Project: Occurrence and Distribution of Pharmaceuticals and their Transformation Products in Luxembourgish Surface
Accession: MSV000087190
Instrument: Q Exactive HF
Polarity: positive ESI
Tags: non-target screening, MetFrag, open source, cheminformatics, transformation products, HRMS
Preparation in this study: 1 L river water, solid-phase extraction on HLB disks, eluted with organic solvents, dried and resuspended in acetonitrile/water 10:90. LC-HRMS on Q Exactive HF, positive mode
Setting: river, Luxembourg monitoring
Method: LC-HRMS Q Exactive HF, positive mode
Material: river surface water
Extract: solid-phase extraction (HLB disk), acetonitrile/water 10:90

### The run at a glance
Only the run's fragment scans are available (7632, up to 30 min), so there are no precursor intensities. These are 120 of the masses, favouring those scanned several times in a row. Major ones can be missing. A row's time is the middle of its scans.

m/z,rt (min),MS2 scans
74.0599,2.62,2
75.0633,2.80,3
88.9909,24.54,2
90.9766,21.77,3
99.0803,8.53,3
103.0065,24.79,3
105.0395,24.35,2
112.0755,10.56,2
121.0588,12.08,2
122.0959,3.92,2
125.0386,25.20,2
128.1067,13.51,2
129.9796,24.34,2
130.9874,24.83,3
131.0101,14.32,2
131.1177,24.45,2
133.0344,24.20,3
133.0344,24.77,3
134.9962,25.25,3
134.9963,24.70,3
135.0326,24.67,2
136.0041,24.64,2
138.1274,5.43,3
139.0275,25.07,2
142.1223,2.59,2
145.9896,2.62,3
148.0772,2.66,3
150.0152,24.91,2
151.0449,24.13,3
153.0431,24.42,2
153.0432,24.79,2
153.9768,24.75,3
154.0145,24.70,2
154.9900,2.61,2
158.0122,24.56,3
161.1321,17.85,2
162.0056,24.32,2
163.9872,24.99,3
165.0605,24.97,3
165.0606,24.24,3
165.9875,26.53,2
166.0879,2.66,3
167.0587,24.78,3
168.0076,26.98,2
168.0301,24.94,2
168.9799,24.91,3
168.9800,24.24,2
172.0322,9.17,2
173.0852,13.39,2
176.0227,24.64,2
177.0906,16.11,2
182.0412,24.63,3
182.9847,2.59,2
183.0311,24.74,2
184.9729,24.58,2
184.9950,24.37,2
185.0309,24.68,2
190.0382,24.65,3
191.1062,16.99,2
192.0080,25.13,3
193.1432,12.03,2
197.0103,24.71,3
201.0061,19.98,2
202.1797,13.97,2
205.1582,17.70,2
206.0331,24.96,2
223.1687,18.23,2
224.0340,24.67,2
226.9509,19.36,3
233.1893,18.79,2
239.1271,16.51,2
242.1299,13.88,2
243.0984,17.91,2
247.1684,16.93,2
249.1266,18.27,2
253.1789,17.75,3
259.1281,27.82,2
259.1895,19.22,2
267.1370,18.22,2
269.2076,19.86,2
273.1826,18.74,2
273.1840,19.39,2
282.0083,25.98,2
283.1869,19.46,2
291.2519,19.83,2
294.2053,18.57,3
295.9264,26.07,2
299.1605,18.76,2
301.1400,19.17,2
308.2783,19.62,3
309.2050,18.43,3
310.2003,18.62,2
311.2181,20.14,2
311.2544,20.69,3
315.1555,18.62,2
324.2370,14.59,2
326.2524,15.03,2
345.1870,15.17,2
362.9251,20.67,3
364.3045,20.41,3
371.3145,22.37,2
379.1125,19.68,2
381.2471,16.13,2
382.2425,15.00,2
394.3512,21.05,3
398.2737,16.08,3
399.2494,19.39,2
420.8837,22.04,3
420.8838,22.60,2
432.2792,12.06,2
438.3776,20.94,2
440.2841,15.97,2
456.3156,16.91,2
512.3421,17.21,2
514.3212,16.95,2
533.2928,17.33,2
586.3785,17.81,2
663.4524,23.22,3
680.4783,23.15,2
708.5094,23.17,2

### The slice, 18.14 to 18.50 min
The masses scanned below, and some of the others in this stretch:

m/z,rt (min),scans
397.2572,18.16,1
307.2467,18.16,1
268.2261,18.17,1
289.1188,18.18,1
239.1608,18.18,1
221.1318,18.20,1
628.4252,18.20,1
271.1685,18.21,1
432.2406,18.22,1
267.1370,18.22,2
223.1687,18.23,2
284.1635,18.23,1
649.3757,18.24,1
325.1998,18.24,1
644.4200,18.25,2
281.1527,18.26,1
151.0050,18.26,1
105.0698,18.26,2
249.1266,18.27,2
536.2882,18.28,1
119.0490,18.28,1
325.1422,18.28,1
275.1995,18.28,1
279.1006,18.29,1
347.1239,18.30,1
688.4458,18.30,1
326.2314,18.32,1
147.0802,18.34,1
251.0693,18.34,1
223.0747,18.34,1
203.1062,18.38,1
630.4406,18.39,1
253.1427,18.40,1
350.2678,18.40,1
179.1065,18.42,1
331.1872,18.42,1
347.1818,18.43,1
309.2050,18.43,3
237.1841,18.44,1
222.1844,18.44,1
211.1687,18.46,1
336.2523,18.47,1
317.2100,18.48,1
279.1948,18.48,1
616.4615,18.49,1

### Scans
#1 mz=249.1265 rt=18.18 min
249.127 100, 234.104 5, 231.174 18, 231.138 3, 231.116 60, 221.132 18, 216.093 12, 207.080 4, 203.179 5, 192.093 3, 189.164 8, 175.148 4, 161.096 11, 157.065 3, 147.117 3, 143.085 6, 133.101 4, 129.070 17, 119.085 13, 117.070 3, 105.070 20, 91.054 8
Tentative composition C10H21N2O3S+. This spectrum alone may not be enough to confirm it. Confidence 0.55.
Fragment ions:
91.054: C7H7+
105.070: C8H9+
117.070: C9H9+
119.085: C9H11+
129.070: C10H9+
133.101: C10H13+
207.080: C7H15N2O3S+ loss of C3H6
221.132: C9H21N2O2S+ loss of CO
231.116: C10H19N2O2S+ loss of H2O
249.127: precursor

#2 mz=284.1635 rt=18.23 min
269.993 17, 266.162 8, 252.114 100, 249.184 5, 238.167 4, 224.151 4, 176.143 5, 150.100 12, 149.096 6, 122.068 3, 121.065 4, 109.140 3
Tentative composition C18H22NO2+. Confidence 0.79.
Fragment ions:
121.065: C8H9O+ loss of C10H13NO
149.096: C10H13O+ loss of C8H9NO
176.143: C12H18N+ loss of C6H4O2
252.114: C17H16O2+•

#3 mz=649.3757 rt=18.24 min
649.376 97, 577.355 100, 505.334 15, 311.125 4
Tentative composition C30H58NaO13+. Confidence 0.52.

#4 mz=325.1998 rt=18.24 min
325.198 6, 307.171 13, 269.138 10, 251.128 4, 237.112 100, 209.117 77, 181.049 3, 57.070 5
Likely formula C18H28O5 ([M+H]+, ion C18H29O5+). Confidence 0.82.
Fragment ions:
57.070: C4H9+
209.117: C12H17O3+ loss of C6H12O2
237.112: C13H17O4+ loss of C5H12O
269.138: C14H21O5+ loss of C4H8
325.198: precursor

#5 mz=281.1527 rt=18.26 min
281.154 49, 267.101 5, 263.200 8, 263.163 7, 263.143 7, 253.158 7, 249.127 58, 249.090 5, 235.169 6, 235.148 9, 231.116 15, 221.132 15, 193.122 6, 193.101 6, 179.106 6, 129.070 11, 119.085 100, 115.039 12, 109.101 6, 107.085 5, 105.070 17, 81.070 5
The ion is C19H21O2+. Confidence 0.96.
Fragment ions:
81.070: C6H9+
105.070: C8H9+ loss of C11H12O2
107.085: C8H11+ loss of C11H10O2
109.101: C8H13+ loss of C11H8O2
119.085: C9H11+ loss of C10H10O2
129.070: C10H9+ loss of C9H12O2
179.106: C11H15O2+ loss of C8H6
193.101: C15H13+ loss of C4H8O2
193.122: C12H17O2+ loss of C7H4
221.132: C17H17+ loss of C2H4O2
231.116: C18H15+
235.148: C18H19+ loss of CH2O2
249.127: C18H17O+ loss of CH4O
253.158: C18H21O+ loss of CO
263.143: C19H19O+ loss of H2O
281.154: precursor

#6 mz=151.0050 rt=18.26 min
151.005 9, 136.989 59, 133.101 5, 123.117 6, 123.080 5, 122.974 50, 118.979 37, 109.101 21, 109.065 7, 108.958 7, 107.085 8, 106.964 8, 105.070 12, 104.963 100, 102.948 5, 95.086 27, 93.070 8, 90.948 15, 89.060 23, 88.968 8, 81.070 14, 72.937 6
Likely inorganic or metal-containing ion. Confidence 0.80.

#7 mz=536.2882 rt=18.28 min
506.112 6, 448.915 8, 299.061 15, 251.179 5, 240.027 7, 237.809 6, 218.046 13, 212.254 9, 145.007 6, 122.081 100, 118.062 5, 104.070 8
Low-mass fragments fit 122.081 C4H12NO3+, 104.070 C4H10NO2+. Tentative formulas, best first: C25H48NO7P2+ 0.22. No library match.

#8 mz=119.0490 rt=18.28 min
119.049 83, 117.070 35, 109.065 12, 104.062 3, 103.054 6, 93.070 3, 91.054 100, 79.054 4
The ion is C8H7O+. Confidence 1.00.
Fragment ions:
91.054: C7H7+ loss of CO
119.049: precursor

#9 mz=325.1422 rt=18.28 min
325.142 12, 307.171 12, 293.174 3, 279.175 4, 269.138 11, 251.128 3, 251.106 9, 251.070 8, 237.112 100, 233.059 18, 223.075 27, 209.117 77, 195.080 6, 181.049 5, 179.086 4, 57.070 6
Probably not a sample metabolite as such: calcium adduct ion, CaC14H25N2O4+. Confidence 0.59.

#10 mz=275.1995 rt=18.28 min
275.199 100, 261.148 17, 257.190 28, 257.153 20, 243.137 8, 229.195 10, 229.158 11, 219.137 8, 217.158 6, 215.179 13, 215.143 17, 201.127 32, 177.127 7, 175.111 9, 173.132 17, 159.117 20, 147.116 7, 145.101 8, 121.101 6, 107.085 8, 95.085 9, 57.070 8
The ion is C18H27O2+. Confidence 1.00.
Fragment ions:
57.070: C4H9+
95.085: C7H11+ loss of C11H16O2
107.085: C8H11+ loss of C10H16O2
121.101: C9H13+ loss of C9H14O2
145.101: C11H13+ loss of C7H14O2
147.116: C11H15+ loss of C7H12O2
159.117: C12H15+ loss of C6H12O2
173.132: C13H17+ loss of C5H10O2
175.111: C12H15O+ loss of C6H12O
177.127: C12H17O+ loss of C6H10O
201.127: C14H17O+ loss of C4H10O
215.143: C15H19O+ loss of C3H8O
215.179: C16H23+ loss of C2H4O2
217.158: C15H21O+ loss of C3H6O
219.137: C14H19O2+ loss of C4H8
229.158: C16H21O+ loss of C2H6O
229.195: C17H25+ loss of CH2O2
257.190: C18H25O+ loss of H2O
275.199: precursor

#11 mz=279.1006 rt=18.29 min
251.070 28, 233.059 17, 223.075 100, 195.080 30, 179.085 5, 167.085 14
Likely formula C18H14O3 ([M+H]+, ion C18H15O3+). Confidence 0.83.
Fragment ions:
167.085: C13H11+ loss of C5H4O3
179.085: C14H11+ loss of C4H4O3
195.080: C14H11O+ loss of C4H4O2
223.075: C15H11O2+ loss of C3H4O
233.059: C16H9O2+ loss of C2H6O
251.070: C16H11O3+ loss of C2H4
Possible structures (probability):
2-ethoxy-3-phenylnaphthalene-1,4-dione, CCOC1=C(c2ccccc2)C(=O)c2ccccc2C1=O as [M+H]+ 49%
2-ethoxy-6-phenylnaphthalene-1,4-dione, CCOC1=CC(=O)c2cc(-c3ccccc3)ccc2C1=O as [M+H]+ 7%
ethyl 2-[3-(2-hydroxyphenyl)prop-2-enoyl]benzoate, CCOC(=O)c1ccccc1C(=O)C=Cc1ccccc1O as [M+H-H2O]+ 4%
CCOC1=C(c2ccccc2)C(=O)C(=O)c2ccccc21 as [M+H]+ (in silico) 3%
other 37%

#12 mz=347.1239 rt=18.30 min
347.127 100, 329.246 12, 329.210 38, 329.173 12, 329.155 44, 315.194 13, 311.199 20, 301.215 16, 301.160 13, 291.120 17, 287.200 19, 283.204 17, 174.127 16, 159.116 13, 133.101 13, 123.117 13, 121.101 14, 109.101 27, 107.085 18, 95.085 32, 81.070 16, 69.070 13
Tentative composition C20H20NaO4+. Another ion of the same compound would help confirm this.

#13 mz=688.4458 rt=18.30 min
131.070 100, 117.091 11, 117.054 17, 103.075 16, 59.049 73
Likely formula C32H62O14 ([M+NH4]+, ion C32H66NO14+). Confidence 0.89.
Fragment ions:
59.049: C3H7O+
103.075: C5H11O2+
117.054: C5H9O3+
117.091: C6H13O2+
131.070: C6H11O3+

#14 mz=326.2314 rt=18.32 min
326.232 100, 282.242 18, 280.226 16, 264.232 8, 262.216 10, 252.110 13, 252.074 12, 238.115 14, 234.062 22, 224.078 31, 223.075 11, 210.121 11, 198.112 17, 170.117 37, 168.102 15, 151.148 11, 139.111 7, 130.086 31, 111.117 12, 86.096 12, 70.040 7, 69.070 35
The ion is C18H32NO4+. Confidence 0.98.
Fragment ions:
69.070: C5H9+
86.096: C5H12N+
111.117: C8H15+
130.086: C6H12NO2+ loss of C12H20O2
139.111: C9H15O+ loss of C9H17NO3
151.148: C11H19+ loss of C7H13NO4
168.102: C9H14NO2+ loss of C9H18O2
170.117: C9H16NO2+ loss of C9H16O2
198.112: C10H16NO3+ loss of C8H16O
262.216: C17H28NO+ loss of CH2O2 + H2O
264.232: C17H30NO+ loss of CH2O3
280.226: C17H30NO2+ loss of CH2O2
282.242: C17H32NO2+ loss of CO2
326.232: precursor

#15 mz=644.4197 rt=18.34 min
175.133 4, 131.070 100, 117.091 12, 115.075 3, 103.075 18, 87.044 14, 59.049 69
Likely formula C30H58O13 ([M+NH4]+, ion C30H62NO13+). Confidence 0.89.
Fragment ions:
59.049: C3H7O+
87.044: C4H7O2+
103.075: C5H11O2+
117.091: C6H13O2+
131.070: C6H11O3+
175.133: C9H19O3+

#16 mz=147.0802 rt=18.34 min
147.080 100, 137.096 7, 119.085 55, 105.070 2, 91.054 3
The ion is C10H11O+. Confidence 1.00. Class: Benzene and substituted derivatives.
Fragment ions:
91.054: C7H7+ loss of C3H4O
105.070: C8H9+ loss of C2H2O
119.085: C9H11+ loss of CO
147.080: precursor

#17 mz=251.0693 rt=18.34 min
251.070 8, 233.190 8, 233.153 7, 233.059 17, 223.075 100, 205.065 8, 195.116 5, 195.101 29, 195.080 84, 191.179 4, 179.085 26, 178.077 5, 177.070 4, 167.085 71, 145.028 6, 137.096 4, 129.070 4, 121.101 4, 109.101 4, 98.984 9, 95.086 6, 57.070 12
Likely formula C16H10O3 ([M+H]+, ion C16H11O3+). Confidence 0.94.
Fragment ions:
145.028: C9H5O2+ loss of C7H6O
167.085: C13H11+ loss of C3O3
179.085: C14H11+ loss of C2O3
195.080: C14H11O+ loss of C2O2
205.065: C15H9O+ loss of CH2O2
223.075: C15H11O2+ loss of CO
233.059: C16H9O2+ loss of H2O
251.070: precursor

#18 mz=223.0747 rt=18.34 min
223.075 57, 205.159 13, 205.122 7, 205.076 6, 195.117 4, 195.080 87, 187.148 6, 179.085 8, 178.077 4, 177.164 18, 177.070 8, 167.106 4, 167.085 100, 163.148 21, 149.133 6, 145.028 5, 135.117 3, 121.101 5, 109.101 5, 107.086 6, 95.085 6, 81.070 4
The ion is C15H11O2+. Confidence 1.00.
Fragment ions:
145.028: C9H5O2+ loss of C6H6
167.085: C13H11+ loss of C2O2
177.070: C14H9+ loss of CH2O2
179.085: C14H11+ loss of CO2
195.080: C14H11O+ loss of CO
223.075: precursor

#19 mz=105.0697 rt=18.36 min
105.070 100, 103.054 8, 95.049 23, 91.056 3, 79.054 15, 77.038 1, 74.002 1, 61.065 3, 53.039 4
The ion is C8H9+.

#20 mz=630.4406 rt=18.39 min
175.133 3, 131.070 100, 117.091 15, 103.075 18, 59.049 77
Likely formula C30H60O12 ([M+NH4]+, ion C30H64NO12+). Confidence 0.96.
Fragment ions:
59.049: C3H7O+
103.075: C5H11O2+
117.091: C6H13O2+
131.070: C6H11O3+
Possible structures for C30H60O12 [M+NH4]+ (probability):
CC(O)COC(C)COC(C)COC(C)COC(C)COC(C)COC(C)COC(C)COC(C)COC(C)C(=O)O (in silico) 11%
CC(O)COC(C)COC(C)COC(C)COC(C)COC(C)COC(C)COC(C)COC(C)COCCC(=O)O 4%
other 85%

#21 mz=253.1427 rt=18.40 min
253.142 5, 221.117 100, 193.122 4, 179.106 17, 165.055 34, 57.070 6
Likely formula C14H20O4 ([M+H]+, ion C14H21O4+). A better scan would help confirm this. Confidence 0.78.
Fragment ions:
57.070: C4H9+ loss of C10H12O4
165.055: C9H9O3+ loss of C5H12O
179.106: C11H15O2+ loss of C3H6O2
221.117: C13H17O3+ loss of CH4O
253.142: precursor

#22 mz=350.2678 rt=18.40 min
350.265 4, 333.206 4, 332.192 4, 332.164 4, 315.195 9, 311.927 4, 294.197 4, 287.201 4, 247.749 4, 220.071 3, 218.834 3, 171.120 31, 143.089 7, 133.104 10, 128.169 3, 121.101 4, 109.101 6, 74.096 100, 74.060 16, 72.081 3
Low-mass fragments fit 109.101 C8H13+, 74.096 C4H12N+, 74.060 C3H8NO+. No confident formula. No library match.

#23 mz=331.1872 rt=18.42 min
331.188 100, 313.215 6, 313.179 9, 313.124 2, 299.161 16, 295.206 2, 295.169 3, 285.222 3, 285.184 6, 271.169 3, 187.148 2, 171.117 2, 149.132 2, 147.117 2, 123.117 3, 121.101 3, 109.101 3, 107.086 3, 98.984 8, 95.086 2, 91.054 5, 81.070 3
Tentative composition C18H28NaO4+. A better scan would help confirm this. Confidence 0.79.
Fragment ions:
81.070: C6H9+
91.054: C7H7+
95.086: C7H11+
107.086: C8H11+
109.101: C8H13+
121.101: C9H13+
123.117: C9H15+
147.117: C11H15+ loss of C7H13NaO4
149.132: C11H17+ loss of C7H11NaO4
171.117: C13H15+
187.148: C14H19+ loss of C4H9NaO4
271.169: C18H23O2+
299.161: C17H24NaO3+ loss of CH4O
331.188: precursor

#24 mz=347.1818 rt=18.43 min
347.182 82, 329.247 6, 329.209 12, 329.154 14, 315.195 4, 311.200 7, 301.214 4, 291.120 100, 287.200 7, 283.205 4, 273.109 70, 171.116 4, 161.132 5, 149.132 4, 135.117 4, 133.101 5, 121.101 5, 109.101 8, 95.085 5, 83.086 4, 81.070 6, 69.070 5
Tentative composition C18H28NaO5+. Confidence 0.68.
Fragment ions:
69.070: C5H9+
81.070: C6H9+
83.086: C6H11+
95.085: C7H11+
109.101: C8H13+
121.101: C9H13+
133.101: C10H13+
135.117: C10H15+
149.132: C11H17+ loss of C7H11NaO5
161.132: C12H17+ loss of C6H11NaO5
171.116: C13H15+
273.109: C14H18NaO4+ loss of C4H10O
291.120: C14H20NaO5+ loss of C4H8
347.182: precursor

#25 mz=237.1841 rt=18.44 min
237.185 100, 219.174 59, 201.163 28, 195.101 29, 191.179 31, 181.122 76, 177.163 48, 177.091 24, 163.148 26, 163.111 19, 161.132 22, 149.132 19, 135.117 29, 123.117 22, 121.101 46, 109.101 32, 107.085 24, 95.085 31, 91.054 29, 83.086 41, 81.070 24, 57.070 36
Likely formula C15H24O2 ([M+H]+, ion C15H25O2+). Confidence 0.75.
Fragment ions:
57.070: C4H9+ loss of C11H16O2
81.070: C6H9+ loss of C9H16O2
83.086: C6H11+ loss of C9H14O2
91.054: C7H7+ loss of C8H18O2
95.085: C7H11+ loss of C8H14O2
107.085: C8H11+ loss of C7H14O2
109.101: C8H13+ loss of C7H12O2
121.101: C9H13+ loss of C6H12O2
123.117: C9H15+ loss of C6H10O2
135.117: C10H15+ loss of C5H10O2
149.132: C11H17+ loss of C4H8O2
161.132: C12H17+ loss of C3H8O2
163.111: C11H15O+ loss of C4H10O
163.148: C12H19+ loss of C3H6O2
177.163: C13H21+ loss of C2H4O2
181.122: C11H17O2+ loss of C4H8
191.179: C14H23+ loss of CH2O2
201.163: C15H21+ loss of 2 H2O
219.174: C15H23O+ loss of H2O
237.185: precursor

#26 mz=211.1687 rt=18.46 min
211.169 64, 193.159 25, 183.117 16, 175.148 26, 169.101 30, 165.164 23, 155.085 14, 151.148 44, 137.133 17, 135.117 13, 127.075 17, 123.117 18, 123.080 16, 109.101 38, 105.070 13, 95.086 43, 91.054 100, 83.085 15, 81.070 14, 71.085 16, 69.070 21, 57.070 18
Likely formula C13H22O2 ([M+H]+, ion C13H23O2+). Confidence 0.74.
Fragment ions:
57.070: C4H9+ loss of C9H14O2
69.070: C5H9+ loss of C8H14O2
71.085: C5H11+ loss of C8H12O2
81.070: C6H9+ loss of C7H14O2
83.085: C6H11+ loss of C7H12O2
91.054: C7H7+
95.086: C7H11+ loss of C6H12O2
105.070: C8H9+
109.101: C8H13+ loss of C5H10O2
123.080: C8H11O+ loss of C5H12O
123.117: C9H15+ loss of C4H8O2
127.075: C7H11O2+ loss of C6H12
135.117: C10H15+ loss of C3H8O2
137.133: C10H17+ loss of C3H6O2
151.148: C11H19+ loss of C2H4O2
165.164: C12H21+ loss of CH2O2
175.148: C13H19+ loss of 2 H2O
193.159: C13H21O+ loss of H2O
211.169: precursor

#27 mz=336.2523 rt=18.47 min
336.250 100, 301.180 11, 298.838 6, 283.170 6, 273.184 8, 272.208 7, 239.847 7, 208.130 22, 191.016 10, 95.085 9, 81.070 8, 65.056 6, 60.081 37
Low-mass fragments fit 95.085 C7H11+, 81.070 C6H9+, 60.081 C3H10N+. No confident formula. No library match.

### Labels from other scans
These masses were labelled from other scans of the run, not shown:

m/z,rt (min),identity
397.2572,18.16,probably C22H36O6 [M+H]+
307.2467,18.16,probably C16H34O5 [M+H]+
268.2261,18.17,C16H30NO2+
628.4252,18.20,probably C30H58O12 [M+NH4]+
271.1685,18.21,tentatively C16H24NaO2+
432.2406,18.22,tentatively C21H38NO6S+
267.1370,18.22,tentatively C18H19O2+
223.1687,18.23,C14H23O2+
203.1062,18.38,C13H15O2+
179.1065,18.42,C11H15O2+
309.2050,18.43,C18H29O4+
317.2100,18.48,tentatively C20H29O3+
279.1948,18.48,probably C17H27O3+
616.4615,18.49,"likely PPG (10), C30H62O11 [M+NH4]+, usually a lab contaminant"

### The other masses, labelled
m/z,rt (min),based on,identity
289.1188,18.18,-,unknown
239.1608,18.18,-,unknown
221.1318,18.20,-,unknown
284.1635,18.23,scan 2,tentatively C18H22NO2+
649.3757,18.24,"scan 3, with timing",probably [M+Na]+ of the molecule that gives 644.4200 (C30H58O13)
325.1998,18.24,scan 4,probably C18H28O5 [M+H]+
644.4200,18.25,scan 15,probably C30H58O13 [M+NH4]+
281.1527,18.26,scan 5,C19H21O2+
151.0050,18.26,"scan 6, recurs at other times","probably an inorganic or metal-containing ion (perhaps background, or a peak's tail)"
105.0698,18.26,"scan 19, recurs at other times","probably C8H9+ (perhaps background, or a peak's tail)"
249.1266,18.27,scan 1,tentatively C10H21N2O3S+
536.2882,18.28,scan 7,unknown
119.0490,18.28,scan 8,C8H7O+
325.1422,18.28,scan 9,probably a calcium adduct ion
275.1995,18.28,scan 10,C18H27O2+
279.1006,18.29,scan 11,probably C18H14O3 [M+H]+
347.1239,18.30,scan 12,tentatively C20H20NaO4+
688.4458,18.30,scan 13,probably C32H62O14 [M+NH4]+
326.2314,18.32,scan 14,C18H32NO4+
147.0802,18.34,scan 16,C10H11O+
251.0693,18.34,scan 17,probably C16H10O3 [M+H]+
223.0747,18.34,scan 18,C15H11O2+
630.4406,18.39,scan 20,probably C30H60O12 [M+NH4]+
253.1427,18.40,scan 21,probably C14H20O4 [M+H]+
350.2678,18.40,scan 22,unknown
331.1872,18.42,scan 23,tentatively C18H28NaO4+
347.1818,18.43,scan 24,tentatively C18H28NaO5+
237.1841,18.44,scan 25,probably C15H24O2 [M+H]+
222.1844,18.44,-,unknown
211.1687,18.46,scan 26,probably C13H22O2 [M+H]+
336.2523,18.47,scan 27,unknown

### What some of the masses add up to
- At 18.25 min, 2 masses probably come from one molecule, C30H58O13: 644.4200 [M+NH4]+ and 649.3757 [M+Na]+.